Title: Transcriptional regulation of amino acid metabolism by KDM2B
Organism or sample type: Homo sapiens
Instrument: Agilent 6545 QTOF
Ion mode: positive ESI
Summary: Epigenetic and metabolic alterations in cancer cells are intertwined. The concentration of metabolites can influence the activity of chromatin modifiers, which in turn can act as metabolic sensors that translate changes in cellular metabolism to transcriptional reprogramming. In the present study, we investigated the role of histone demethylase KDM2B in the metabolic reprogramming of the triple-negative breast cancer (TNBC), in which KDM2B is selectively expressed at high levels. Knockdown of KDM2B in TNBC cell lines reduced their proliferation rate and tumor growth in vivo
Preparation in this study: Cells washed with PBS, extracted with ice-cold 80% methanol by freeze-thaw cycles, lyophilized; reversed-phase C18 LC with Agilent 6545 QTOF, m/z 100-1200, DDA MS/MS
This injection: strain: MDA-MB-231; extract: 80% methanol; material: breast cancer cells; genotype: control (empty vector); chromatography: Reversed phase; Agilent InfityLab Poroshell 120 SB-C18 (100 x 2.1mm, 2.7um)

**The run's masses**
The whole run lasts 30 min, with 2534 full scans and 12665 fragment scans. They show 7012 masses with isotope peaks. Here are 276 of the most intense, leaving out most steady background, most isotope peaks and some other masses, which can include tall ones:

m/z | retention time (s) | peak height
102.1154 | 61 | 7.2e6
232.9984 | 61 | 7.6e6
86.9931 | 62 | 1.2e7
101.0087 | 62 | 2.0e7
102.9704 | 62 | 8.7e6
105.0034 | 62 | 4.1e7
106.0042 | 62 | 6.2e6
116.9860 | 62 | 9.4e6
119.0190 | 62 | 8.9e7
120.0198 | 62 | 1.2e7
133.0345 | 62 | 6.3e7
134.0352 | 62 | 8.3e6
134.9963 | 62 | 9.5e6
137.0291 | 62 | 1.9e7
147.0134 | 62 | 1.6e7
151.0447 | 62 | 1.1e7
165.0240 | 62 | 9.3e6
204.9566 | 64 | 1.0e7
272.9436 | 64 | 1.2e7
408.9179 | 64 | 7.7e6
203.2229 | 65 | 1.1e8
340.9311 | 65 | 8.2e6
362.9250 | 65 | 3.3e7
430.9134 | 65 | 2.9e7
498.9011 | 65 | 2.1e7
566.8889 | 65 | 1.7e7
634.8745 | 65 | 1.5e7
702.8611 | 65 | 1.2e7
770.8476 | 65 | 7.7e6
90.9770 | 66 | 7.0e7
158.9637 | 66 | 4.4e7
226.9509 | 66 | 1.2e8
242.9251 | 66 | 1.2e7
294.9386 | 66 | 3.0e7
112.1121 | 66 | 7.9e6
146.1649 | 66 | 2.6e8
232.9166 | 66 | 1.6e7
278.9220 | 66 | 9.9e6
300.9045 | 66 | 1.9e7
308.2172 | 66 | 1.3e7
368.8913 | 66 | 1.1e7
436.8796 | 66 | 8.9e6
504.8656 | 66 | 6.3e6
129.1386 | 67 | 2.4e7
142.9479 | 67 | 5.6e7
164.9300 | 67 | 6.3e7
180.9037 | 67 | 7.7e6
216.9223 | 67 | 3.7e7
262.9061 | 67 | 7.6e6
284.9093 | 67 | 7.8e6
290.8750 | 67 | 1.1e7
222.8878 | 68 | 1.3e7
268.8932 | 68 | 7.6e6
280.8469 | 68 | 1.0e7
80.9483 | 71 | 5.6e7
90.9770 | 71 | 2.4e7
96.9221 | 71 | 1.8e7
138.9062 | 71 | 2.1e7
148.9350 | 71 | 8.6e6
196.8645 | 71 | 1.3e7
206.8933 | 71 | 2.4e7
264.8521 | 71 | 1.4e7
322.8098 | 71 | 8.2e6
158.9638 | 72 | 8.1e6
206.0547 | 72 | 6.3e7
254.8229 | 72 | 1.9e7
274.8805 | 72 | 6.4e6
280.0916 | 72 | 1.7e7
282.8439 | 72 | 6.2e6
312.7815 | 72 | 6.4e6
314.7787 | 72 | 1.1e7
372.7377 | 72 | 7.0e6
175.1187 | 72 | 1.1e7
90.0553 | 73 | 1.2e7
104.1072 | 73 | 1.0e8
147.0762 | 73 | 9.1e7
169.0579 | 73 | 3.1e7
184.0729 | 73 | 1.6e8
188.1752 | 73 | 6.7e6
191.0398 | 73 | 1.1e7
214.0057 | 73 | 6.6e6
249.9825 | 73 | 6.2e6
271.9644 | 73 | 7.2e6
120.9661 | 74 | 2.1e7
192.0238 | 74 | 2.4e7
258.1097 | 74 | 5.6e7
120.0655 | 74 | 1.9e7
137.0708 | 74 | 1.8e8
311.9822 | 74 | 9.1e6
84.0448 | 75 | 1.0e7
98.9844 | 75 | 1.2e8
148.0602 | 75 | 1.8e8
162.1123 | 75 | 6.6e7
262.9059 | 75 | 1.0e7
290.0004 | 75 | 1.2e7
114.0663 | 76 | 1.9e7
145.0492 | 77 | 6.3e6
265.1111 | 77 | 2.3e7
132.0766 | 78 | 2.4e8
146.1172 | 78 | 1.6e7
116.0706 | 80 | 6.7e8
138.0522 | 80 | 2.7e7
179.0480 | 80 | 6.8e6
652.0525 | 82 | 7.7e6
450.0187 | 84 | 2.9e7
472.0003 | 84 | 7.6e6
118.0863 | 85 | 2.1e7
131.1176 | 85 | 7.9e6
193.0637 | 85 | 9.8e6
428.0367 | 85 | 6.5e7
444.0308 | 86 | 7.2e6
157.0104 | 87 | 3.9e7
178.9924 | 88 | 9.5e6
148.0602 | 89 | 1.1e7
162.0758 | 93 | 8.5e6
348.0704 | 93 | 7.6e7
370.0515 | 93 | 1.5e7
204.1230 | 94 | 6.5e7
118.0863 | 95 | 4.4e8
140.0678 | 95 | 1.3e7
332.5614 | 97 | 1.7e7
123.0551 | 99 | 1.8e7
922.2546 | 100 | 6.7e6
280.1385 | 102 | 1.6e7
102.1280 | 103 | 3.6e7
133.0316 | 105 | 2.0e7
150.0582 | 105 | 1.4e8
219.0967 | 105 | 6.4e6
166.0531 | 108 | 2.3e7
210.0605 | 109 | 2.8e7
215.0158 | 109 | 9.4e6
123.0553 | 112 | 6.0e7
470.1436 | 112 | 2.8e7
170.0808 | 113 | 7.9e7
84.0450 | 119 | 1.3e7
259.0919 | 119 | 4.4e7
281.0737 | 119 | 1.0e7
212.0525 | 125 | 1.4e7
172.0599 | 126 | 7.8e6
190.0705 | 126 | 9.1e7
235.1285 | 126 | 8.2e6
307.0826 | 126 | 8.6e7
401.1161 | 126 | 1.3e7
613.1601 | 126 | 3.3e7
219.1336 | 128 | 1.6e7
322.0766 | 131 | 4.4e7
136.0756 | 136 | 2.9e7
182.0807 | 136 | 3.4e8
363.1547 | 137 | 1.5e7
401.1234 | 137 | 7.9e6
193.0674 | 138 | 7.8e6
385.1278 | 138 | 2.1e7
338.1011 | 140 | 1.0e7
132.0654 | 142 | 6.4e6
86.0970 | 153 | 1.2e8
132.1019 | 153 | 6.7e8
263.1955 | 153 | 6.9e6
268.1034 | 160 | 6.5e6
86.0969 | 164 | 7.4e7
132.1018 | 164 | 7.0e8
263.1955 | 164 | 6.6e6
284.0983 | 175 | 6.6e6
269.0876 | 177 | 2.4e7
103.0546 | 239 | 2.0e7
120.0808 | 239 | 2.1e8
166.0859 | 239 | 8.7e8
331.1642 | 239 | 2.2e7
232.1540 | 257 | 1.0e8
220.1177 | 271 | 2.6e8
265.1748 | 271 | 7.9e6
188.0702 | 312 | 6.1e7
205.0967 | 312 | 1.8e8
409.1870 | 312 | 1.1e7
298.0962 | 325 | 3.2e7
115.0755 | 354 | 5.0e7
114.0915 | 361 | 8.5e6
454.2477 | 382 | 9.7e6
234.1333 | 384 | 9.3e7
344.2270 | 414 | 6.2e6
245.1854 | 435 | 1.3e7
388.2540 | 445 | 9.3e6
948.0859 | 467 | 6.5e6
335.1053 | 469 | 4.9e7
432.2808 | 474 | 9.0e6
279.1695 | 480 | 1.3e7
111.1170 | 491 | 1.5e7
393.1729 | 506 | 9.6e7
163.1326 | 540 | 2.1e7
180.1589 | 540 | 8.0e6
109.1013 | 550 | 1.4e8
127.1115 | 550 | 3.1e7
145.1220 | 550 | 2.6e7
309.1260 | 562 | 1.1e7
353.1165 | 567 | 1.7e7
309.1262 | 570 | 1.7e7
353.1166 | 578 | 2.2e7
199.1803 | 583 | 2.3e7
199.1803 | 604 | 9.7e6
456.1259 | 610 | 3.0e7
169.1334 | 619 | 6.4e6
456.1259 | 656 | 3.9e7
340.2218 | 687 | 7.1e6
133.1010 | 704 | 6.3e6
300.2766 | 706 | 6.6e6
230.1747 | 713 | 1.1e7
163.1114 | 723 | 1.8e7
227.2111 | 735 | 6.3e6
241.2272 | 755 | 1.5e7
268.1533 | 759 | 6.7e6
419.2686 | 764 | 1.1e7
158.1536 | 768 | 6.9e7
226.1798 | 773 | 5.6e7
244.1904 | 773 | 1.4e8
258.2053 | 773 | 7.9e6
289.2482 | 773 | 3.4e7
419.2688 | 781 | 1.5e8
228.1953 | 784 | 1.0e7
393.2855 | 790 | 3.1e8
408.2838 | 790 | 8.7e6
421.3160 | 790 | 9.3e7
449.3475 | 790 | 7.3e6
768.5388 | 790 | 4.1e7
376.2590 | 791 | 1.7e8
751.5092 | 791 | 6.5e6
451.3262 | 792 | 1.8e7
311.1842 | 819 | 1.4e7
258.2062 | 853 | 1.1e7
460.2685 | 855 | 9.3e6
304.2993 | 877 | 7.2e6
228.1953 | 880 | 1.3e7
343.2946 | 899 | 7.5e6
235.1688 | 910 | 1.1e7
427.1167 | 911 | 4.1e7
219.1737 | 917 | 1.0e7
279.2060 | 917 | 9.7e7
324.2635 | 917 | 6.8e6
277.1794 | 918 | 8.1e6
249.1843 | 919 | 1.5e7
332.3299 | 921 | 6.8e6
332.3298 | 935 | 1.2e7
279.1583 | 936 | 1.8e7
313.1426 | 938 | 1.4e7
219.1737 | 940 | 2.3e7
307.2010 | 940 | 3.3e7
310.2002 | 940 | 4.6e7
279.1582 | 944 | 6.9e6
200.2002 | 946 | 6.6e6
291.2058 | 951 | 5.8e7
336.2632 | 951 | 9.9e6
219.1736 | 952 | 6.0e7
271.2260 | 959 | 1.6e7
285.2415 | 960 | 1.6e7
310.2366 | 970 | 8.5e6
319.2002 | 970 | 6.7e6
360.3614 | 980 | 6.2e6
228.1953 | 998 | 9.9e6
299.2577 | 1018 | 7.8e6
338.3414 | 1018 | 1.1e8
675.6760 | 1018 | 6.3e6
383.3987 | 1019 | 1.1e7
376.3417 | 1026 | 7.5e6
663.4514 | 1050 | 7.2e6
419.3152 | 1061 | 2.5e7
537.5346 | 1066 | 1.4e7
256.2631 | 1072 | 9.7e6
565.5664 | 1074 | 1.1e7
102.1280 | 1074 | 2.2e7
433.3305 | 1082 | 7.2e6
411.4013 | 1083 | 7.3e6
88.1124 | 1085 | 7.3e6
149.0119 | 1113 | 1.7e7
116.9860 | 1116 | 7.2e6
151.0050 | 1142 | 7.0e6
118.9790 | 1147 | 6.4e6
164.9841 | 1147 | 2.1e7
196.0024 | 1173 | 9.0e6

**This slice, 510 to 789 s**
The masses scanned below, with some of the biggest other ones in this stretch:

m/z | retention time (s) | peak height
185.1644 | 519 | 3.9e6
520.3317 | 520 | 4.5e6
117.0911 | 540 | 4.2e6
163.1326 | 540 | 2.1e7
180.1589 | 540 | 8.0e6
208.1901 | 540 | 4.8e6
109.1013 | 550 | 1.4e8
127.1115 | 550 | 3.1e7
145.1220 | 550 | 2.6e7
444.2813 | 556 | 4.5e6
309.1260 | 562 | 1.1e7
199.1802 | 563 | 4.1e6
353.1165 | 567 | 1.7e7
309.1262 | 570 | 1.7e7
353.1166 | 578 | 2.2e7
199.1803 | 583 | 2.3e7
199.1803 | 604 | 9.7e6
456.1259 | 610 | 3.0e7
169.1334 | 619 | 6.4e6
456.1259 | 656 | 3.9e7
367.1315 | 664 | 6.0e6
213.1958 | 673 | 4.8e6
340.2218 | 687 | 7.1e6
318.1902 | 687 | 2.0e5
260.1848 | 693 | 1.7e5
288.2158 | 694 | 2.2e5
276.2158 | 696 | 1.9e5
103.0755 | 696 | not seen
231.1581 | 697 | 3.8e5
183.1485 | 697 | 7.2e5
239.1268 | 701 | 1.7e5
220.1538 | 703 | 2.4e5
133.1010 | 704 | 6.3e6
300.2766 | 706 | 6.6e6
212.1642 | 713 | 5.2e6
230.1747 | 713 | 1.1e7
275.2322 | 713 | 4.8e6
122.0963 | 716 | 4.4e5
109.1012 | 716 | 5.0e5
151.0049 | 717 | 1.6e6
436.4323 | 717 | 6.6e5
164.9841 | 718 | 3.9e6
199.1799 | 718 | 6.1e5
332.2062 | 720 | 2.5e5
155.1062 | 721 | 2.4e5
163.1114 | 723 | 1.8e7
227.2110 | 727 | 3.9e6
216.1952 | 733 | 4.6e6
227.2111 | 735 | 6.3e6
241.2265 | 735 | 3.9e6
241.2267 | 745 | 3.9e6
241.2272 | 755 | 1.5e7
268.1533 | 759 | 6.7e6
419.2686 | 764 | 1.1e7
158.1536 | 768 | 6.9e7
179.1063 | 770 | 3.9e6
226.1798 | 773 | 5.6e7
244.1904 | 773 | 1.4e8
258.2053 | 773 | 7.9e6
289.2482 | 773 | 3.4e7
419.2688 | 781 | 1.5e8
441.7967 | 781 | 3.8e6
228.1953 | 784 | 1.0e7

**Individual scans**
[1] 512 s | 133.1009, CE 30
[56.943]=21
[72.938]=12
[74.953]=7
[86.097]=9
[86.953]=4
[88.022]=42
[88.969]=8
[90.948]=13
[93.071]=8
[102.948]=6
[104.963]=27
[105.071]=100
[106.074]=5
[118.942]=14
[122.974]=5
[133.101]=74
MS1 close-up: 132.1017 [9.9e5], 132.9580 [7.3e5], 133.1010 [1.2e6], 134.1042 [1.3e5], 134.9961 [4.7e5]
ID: The ion is C10H13+.

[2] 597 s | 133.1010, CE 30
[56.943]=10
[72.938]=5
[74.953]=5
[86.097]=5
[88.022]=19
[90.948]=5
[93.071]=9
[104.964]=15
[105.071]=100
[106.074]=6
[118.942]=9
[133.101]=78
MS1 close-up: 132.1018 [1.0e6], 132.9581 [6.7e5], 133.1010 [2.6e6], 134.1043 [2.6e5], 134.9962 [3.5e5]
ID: The ion is C10H13+. Confidence 0.99.
Peak assignments:
  133.101 precursor
  105.071 C8H9+ (loss of C2H4)
  93.071 C7H9+ (loss of C3H4)

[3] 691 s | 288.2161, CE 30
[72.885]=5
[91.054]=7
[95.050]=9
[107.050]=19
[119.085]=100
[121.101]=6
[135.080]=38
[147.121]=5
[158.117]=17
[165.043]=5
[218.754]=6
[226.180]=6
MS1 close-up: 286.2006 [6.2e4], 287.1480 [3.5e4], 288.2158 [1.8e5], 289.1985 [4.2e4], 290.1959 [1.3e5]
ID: Tentative composition C15H30NO4+. This scan alone may not settle the call. Confidence 0.70.
Peak assignments:
  158.117 C8H16NO2+ (loss of C7H14O2)
  135.080 C9H11O+
  121.101 C9H13+
  119.085 C9H11+
  107.050 C7H7O+
  95.050 C6H7O+
  91.054 C7H7+

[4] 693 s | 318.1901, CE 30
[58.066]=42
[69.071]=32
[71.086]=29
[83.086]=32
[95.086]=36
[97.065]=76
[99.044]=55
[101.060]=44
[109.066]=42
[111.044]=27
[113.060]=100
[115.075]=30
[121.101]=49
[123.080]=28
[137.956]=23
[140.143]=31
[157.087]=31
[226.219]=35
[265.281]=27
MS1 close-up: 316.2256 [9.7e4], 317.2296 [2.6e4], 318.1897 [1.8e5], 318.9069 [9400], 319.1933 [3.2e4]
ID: Tentative composition C15H28NO6+. Confidence 0.68.
Peak assignments:
  157.087 C8H13O3+ (loss of C7H15NO3)
  123.080 C8H11O+ (loss of C7H17NO5)
  121.101 C9H13+ (loss of C6H15NO6)
  115.075 C6H11O2+
  113.060 C6H9O2+
  111.044 C6H7O2+
  109.066 C7H9O+
  101.060 C5H9O2+
  99.044 C5H7O2+
  97.065 C6H9O+
  95.086 C7H11+
  83.086 C6H11+
  71.086 C5H11+
  69.071 C5H9+
  58.066 C3H8N+

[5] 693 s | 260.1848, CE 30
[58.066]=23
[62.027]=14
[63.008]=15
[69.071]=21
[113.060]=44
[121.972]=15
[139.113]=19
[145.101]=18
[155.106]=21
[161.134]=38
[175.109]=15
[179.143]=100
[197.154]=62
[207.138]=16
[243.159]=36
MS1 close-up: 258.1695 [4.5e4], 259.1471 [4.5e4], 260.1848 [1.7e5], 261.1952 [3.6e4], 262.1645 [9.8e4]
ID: The ion is C13H26NO4+. Confidence 1.00.
Peak assignments:
  243.159 C13H23O4+ (loss of NH3)
  207.138 C13H19O2+ (loss of 2 H2O + NH3)
  197.154 C12H21O2+ (loss of CH5NO2)
  161.134 C12H17+
  145.101 C11H13+
  139.113 C9H15O+ (loss of C4H11NO3)
  113.060 C6H9O2+ (loss of C7H17NO2)
  69.071 C5H9+ (loss of C8H17NO4)
  63.008 CH3O3+ (loss of C12H23NO)

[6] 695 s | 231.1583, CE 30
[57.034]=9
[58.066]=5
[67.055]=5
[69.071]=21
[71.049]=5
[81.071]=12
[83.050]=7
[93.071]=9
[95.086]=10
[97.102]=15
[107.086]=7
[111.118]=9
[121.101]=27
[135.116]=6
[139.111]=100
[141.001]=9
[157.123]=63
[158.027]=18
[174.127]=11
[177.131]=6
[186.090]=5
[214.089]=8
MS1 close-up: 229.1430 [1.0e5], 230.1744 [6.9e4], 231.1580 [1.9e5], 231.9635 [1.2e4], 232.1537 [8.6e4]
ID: C12H23O4+; most likely C12H22O4 as [M+H]+. No structure assigned. Confidence 0.75.
Peak assignments:
  157.123 C9H17O2+ (loss of C3H6O2)
  139.111 C9H15O+ (loss of C3H8O3)
  121.101 C9H13+
  111.118 C8H15+ (loss of C4H8O4)
  107.086 C8H11+
  97.102 C7H13+ (loss of C5H10O4)
  95.086 C7H11+ (loss of C5H12O4)
  93.071 C7H9+
  83.050 C5H7O+ (loss of C7H16O3)
  81.071 C6H9+ (loss of C6H14O4)
  71.049 C4H7O+ (loss of C8H16O3)
  69.071 C5H9+ (loss of C7H14O4)
  67.055 C5H7+ (loss of C7H16O4)
  57.034 C3H5O+ (loss of C9H18O3)

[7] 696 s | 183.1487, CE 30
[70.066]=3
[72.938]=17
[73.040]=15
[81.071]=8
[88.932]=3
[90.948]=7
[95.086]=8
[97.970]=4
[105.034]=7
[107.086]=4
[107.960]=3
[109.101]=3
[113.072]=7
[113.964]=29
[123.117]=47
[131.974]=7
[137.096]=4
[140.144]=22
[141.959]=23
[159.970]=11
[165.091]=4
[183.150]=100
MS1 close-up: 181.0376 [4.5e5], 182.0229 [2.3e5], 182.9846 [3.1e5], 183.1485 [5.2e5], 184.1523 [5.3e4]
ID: Tentative composition C10H19N2O+. Confidence 0.66.
Peak assignments:
  183.150 precursor
  140.144 C9H18N+ (loss of HNCO)
  137.096 C9H13O+ (loss of CH6N2)
  123.117 C9H15+ (loss of CH4N2O)
  113.072 C5H9N2O+ (loss of C5H10)
  109.101 C8H13+ (loss of C2H6N2O)
  107.086 C8H11+ (loss of C2H8N2O)
  95.086 C7H11+ (loss of C3H8N2O)
  81.071 C6H9+ (loss of C4H10N2O)
  73.040 C2H5N2O+ (loss of C8H14)
  70.066 C4H8N+ (loss of C6H11NO)

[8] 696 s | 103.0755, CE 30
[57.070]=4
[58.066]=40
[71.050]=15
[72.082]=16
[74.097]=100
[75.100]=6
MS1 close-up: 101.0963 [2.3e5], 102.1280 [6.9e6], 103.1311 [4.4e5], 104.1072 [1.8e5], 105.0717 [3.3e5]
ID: Tentative composition C5H11O2+.

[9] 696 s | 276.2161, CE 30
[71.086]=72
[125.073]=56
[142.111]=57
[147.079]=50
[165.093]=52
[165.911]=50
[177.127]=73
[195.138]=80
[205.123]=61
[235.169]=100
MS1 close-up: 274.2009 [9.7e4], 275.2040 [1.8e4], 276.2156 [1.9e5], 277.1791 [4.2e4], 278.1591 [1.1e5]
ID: Tentative composition C14H30NO4+. This scan alone may not settle the call. Some main peaks are unassigned, so the spectrum may be mixed.

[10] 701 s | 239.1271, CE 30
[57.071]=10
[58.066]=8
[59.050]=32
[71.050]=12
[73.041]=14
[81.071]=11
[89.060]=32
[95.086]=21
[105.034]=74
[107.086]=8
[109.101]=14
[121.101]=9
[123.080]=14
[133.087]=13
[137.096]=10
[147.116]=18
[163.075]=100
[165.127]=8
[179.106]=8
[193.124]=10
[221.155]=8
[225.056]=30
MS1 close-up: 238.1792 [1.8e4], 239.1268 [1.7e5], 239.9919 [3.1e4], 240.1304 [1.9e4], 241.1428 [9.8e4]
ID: C13H19O4+; most likely C13H18O4 as [M+H]+. No structure assigned. Confidence 0.90. Likely class: Benzene and substituted derivatives.
Peak assignments:
  193.124 C12H17O2+ (loss of CH2O2)
  165.127 C11H17O+ (loss of C2H2O3)
  163.075 C10H11O2+ (loss of C3H8O2)
  137.096 C9H13O+ (loss of C4H6O3)
  133.087 C6H13O3+ (loss of C7H6O)
  123.080 C8H11O+ (loss of C5H8O3)
  121.101 C9H13+ (loss of C4H6O4)
  109.101 C8H13+ (loss of C5H6O4)
  107.086 C8H11+ (loss of C5H8O4)
  105.034 C7H5O+ (loss of C6H14O3)
  95.086 C7H11+ (loss of C6H8O4)
  89.060 C4H9O2+ (loss of C9H10O2)
  81.071 C6H9+ (loss of C7H10O4)
  71.050 C4H7O+ (loss of C9H12O3)
  59.050 C3H7O+ (loss of C10H12O3)
  57.071 C4H9+ (loss of C9H10O4)

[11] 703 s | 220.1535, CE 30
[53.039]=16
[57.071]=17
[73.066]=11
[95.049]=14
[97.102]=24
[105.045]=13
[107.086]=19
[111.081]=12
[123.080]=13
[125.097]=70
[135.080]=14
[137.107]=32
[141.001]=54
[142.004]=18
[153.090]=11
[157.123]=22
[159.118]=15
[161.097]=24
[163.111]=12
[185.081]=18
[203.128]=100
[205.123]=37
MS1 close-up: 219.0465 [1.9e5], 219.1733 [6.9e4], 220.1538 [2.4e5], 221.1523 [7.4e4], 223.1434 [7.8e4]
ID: Neutral losses: NH3 to 203.128. Low-mass fragments fit 157.123 C9H17O2+, 97.102 C7H13+.

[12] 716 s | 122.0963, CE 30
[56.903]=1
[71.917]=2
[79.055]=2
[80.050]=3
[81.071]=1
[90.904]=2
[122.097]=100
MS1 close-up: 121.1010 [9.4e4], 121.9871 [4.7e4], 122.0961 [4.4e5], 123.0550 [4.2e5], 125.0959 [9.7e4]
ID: The ion is C8H12N+. Confidence 0.99. Likely class: Pyridines and derivatives.
Peak assignments:
  122.097 precursor
  81.071 C6H9+ (loss of C2H3N)
  80.050 C5H6N+ (loss of C3H6)
  79.055 C6H7+ (loss of C2H5N)

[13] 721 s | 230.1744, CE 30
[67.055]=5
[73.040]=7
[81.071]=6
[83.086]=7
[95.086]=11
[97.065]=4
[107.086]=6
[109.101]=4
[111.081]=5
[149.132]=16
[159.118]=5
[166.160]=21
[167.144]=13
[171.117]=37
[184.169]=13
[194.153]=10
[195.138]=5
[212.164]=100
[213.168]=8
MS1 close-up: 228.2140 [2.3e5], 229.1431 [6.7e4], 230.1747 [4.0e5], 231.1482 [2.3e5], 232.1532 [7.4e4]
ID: C12H24NO3+; most likely C12H23NO3 as [M+H]+. No structure assigned. Confidence 0.95. Likely class: Fatty Acyls.
Peak assignments:
  212.164 C12H22NO2+ (loss of H2O)
  195.138 C12H19O2+ (loss of H2O + NH3)
  167.144 C11H19O+ (loss of CH5NO2)
  166.160 C11H20N+ (loss of CH2O2 + H2O)
  159.118 C12H15+
  111.081 C7H11O+ (loss of C5H13NO2)
  109.101 C8H13+ (loss of C4H11NO3)
  107.086 C8H11+
  97.065 C6H9O+ (loss of C6H15NO2)
  95.086 C7H11+ (loss of C5H13NO3)
  83.086 C6H11+ (loss of C6H13NO3)
  81.071 C6H9+ (loss of C6H15NO3)
  67.055 C5H7+ (loss of C7H17NO3)
Structure candidates for C12H23NO3 [M+H]+, most likely first:
  21% 12-amino-12-oxododecanoic acid, NC(=O)CCCCCCCCCCC(=O)O (in silico)
  79% not listed

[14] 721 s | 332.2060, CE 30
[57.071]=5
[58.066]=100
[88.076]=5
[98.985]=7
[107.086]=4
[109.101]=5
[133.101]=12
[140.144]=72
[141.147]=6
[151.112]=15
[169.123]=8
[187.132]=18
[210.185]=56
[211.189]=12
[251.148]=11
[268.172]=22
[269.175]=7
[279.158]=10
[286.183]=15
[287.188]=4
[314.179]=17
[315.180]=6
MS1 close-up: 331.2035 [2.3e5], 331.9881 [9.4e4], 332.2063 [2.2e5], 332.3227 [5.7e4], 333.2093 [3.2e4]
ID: Low-mass fragments fit 169.123 C10H17O2+, 140.144 C9H18N+, 88.076 C4H10NO+.

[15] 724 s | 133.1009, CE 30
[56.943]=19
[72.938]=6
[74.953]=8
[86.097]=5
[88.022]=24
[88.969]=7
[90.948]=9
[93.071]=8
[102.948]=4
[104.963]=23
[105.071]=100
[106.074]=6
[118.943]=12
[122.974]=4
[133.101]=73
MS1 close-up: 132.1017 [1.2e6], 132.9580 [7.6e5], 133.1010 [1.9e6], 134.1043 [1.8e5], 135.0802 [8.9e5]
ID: The ion is C10H13+. Confidence 0.99.
Peak assignments:
  133.101 precursor
  105.071 C8H9+ (loss of C2H4)
  93.071 C7H9+ (loss of C3H4)

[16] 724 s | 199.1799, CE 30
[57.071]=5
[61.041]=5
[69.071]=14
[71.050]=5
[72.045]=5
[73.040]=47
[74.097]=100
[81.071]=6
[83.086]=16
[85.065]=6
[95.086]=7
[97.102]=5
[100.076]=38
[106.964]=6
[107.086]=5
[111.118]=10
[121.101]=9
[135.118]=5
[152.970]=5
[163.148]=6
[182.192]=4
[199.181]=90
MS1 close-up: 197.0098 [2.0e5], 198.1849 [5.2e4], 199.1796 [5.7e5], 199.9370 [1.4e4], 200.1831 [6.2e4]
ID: C11H23N2O+; most likely C11H22N2O as [M+H]+. No structure assigned. Confidence 0.91.
Peak assignments:
  199.181 precursor
  135.118 C10H15+
  121.101 C9H13+
  111.118 C8H15+ (loss of C3H8N2O)
  107.086 C8H11+
  100.076 C5H10NO+ (loss of C6H13N)
  97.102 C7H13+ (loss of C4H10N2O)
  95.086 C7H11+ (loss of C4H12N2O)
  85.065 C5H9O+ (loss of C6H14N2)
  83.086 C6H11+ (loss of C5H12N2O)
  81.071 C6H9+ (loss of C5H14N2O)
  74.097 C4H12N+ (loss of C7H11NO)
  73.040 C2H5N2O+ (loss of C9H18)
  72.045 C3H6NO+ (loss of C8H17N)
  71.050 C4H7O+ (loss of C7H16N2)
  69.071 C5H9+ (loss of C6H14N2O)
  57.071 C4H9+ (loss of C7H14N2O)
Structure candidates for C11H22N2O [M+H]+, most likely first:
  10% 3-cyclohexyl-1,1-diethylurea, CCN(CC)C(=O)NC1CCCCC1
  90% not listed

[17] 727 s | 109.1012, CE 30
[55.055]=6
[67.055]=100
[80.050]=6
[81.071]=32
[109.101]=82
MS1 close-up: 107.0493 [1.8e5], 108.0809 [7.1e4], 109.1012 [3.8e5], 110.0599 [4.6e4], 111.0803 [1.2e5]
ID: The ion is C8H13+. Confidence 1.00.
Peak assignments:
  109.101 precursor
  81.071 C6H9+ (loss of C2H4)
  67.055 C5H7+ (loss of C3H6)
  55.055 C4H7+ (loss of C4H6)

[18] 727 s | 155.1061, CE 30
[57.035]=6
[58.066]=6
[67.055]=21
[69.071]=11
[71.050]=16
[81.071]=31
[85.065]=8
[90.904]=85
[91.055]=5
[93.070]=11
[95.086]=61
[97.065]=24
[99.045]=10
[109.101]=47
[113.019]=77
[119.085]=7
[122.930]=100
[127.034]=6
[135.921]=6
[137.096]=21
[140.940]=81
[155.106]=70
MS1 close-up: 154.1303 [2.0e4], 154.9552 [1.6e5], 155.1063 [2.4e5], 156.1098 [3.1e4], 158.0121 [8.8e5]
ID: C9H15O2+; most likely C9H14O2 as [M+H]+. No structure assigned. Some main peaks are unassigned, so the spectrum may be mixed.

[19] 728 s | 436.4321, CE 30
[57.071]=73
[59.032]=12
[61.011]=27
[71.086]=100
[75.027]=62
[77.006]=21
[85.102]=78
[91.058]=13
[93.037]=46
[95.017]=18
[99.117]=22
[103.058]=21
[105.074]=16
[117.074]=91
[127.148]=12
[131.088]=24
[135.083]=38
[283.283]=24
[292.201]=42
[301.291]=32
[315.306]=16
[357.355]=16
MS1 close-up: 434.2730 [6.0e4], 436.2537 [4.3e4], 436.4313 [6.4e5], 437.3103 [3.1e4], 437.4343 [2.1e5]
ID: Low-mass fragments fit 99.117 C7H15+, 85.102 C6H13+.

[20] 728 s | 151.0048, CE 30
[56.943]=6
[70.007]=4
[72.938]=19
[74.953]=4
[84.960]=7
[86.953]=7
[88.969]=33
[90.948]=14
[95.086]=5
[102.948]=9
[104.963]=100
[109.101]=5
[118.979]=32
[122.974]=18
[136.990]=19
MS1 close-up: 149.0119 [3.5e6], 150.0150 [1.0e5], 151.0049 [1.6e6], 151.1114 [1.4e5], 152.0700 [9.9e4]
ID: Reads as inorganic or metal-containing ion. Confidence 0.80.

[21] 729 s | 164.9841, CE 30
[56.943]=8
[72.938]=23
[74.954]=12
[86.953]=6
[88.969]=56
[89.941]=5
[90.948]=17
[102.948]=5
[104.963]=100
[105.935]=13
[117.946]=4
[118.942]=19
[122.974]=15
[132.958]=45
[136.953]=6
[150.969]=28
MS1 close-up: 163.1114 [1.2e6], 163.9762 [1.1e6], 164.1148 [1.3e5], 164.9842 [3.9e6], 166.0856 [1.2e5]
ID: Reads as inorganic or metal-containing ion. Confidence 0.80.

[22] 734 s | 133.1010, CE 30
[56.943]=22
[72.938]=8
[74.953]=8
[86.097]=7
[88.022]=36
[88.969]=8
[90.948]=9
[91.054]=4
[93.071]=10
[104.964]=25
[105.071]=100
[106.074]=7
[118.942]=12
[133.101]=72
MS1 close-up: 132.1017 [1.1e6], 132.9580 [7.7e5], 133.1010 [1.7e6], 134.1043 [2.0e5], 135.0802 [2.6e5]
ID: The ion is C10H13+. Confidence 0.99.
Peak assignments:
  133.101 precursor
  105.071 C8H9+ (loss of C2H4)
  93.071 C7H9+ (loss of C3H4)
  91.054 C7H7+ (loss of C3H6)

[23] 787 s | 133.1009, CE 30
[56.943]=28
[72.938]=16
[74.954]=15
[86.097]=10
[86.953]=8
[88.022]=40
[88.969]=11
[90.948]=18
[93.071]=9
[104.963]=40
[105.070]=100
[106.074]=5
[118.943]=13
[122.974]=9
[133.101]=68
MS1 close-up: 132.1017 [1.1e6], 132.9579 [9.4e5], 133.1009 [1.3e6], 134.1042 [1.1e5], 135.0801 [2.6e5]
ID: The ion is C10H13+. Some main peaks are unassigned, so the spectrum may be mixed.

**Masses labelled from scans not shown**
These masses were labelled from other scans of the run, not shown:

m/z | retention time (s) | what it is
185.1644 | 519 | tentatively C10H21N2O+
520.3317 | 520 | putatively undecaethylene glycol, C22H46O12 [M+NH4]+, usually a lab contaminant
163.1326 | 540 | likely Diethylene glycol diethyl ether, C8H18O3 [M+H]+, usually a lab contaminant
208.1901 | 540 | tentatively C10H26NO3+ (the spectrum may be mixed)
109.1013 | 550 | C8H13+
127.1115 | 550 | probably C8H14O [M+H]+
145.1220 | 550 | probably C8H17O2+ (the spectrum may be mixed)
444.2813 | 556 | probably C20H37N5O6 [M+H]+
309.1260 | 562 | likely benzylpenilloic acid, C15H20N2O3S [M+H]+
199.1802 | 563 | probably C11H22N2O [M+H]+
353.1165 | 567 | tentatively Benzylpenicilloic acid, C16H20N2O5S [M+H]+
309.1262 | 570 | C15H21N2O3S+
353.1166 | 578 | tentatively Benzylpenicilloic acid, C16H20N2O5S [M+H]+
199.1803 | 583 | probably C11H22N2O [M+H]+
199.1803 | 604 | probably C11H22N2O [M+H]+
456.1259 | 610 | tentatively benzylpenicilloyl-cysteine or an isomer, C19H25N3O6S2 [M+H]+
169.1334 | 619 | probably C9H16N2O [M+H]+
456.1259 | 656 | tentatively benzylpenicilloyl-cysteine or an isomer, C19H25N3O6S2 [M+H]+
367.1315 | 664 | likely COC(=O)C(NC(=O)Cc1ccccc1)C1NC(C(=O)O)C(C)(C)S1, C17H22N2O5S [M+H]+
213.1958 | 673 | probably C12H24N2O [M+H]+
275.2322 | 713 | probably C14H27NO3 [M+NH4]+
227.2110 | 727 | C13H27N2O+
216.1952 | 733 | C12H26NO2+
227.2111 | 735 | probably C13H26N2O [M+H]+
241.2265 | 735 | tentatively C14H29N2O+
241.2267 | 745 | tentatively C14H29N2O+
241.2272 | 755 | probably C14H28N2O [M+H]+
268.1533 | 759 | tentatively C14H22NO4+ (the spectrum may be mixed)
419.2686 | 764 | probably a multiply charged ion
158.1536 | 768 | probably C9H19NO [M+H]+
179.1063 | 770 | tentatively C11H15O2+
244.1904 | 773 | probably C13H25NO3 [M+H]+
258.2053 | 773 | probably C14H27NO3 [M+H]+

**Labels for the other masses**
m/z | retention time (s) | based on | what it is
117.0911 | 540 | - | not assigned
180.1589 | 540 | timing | probably [M+NH4]+ of the molecule that gives 163.1326 (likely Diethylene glycol diethyl ether), usually a lab contaminant
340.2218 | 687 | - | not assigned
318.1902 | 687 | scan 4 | tentatively C15H28NO6+
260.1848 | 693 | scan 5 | C13H26NO4+
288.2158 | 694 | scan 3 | tentatively C15H30NO4+
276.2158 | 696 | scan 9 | tentatively C14H30NO4+ (the spectrum may be mixed)
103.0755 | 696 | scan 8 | tentatively C5H11O2+ (not in the survey scan, so doubtful)
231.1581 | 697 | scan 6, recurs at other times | probably C12H22O4 [M+H]+ (perhaps background, or a peak's tail)
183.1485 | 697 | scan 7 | tentatively C10H19N2O+
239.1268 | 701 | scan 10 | probably C13H18O4 [M+H]+
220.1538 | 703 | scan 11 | not assigned
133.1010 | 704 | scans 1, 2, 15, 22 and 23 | probably C10H13+
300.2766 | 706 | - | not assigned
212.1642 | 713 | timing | probably [M+H-H2O]+ of the molecule that gives 230.1747 (C12H23NO3)
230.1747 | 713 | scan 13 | probably C12H23NO3 [M+H]+
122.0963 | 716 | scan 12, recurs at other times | C8H12N+ (perhaps background, or a peak's tail)
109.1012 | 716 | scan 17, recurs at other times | C8H13+ (perhaps background, or a peak's tail)
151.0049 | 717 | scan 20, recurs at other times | probably an inorganic or metal-containing ion (perhaps background, or a peak's tail)
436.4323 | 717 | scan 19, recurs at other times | not assigned (perhaps background, or a peak's tail)
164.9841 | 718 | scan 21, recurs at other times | probably an inorganic or metal-containing ion (perhaps background, or a peak's tail)
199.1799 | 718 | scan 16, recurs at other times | probably C11H22N2O [M+H]+ (perhaps background, or a peak's tail)
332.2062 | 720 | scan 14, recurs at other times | not assigned (perhaps background, or a peak's tail)
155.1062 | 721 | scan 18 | probably C9H14O2 [M+H]+ (the spectrum may be mixed)
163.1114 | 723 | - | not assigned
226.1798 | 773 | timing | probably [M+H-H2O]+ of the molecule that gives 244.1904 (C13H25NO3)
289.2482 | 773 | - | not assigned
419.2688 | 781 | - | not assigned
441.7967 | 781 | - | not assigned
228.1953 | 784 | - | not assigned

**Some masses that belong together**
- At 540 s, 2 masses probably come from one molecule, likely Diethylene glycol diethyl ether (C8H18O3), usually a lab contaminant: 163.1326 [M+H]+ and 180.1589 [M+NH4]+.
- At 713 s, 2 masses probably come from one molecule, C12H23NO3: 230.1747 [M+H]+ and 212.1642 [M+H-H2O]+.
- At 773 s, 2 masses probably come from one molecule, C13H25NO3: 244.1904 [M+H]+ and 226.1798 [M+H-H2O]+.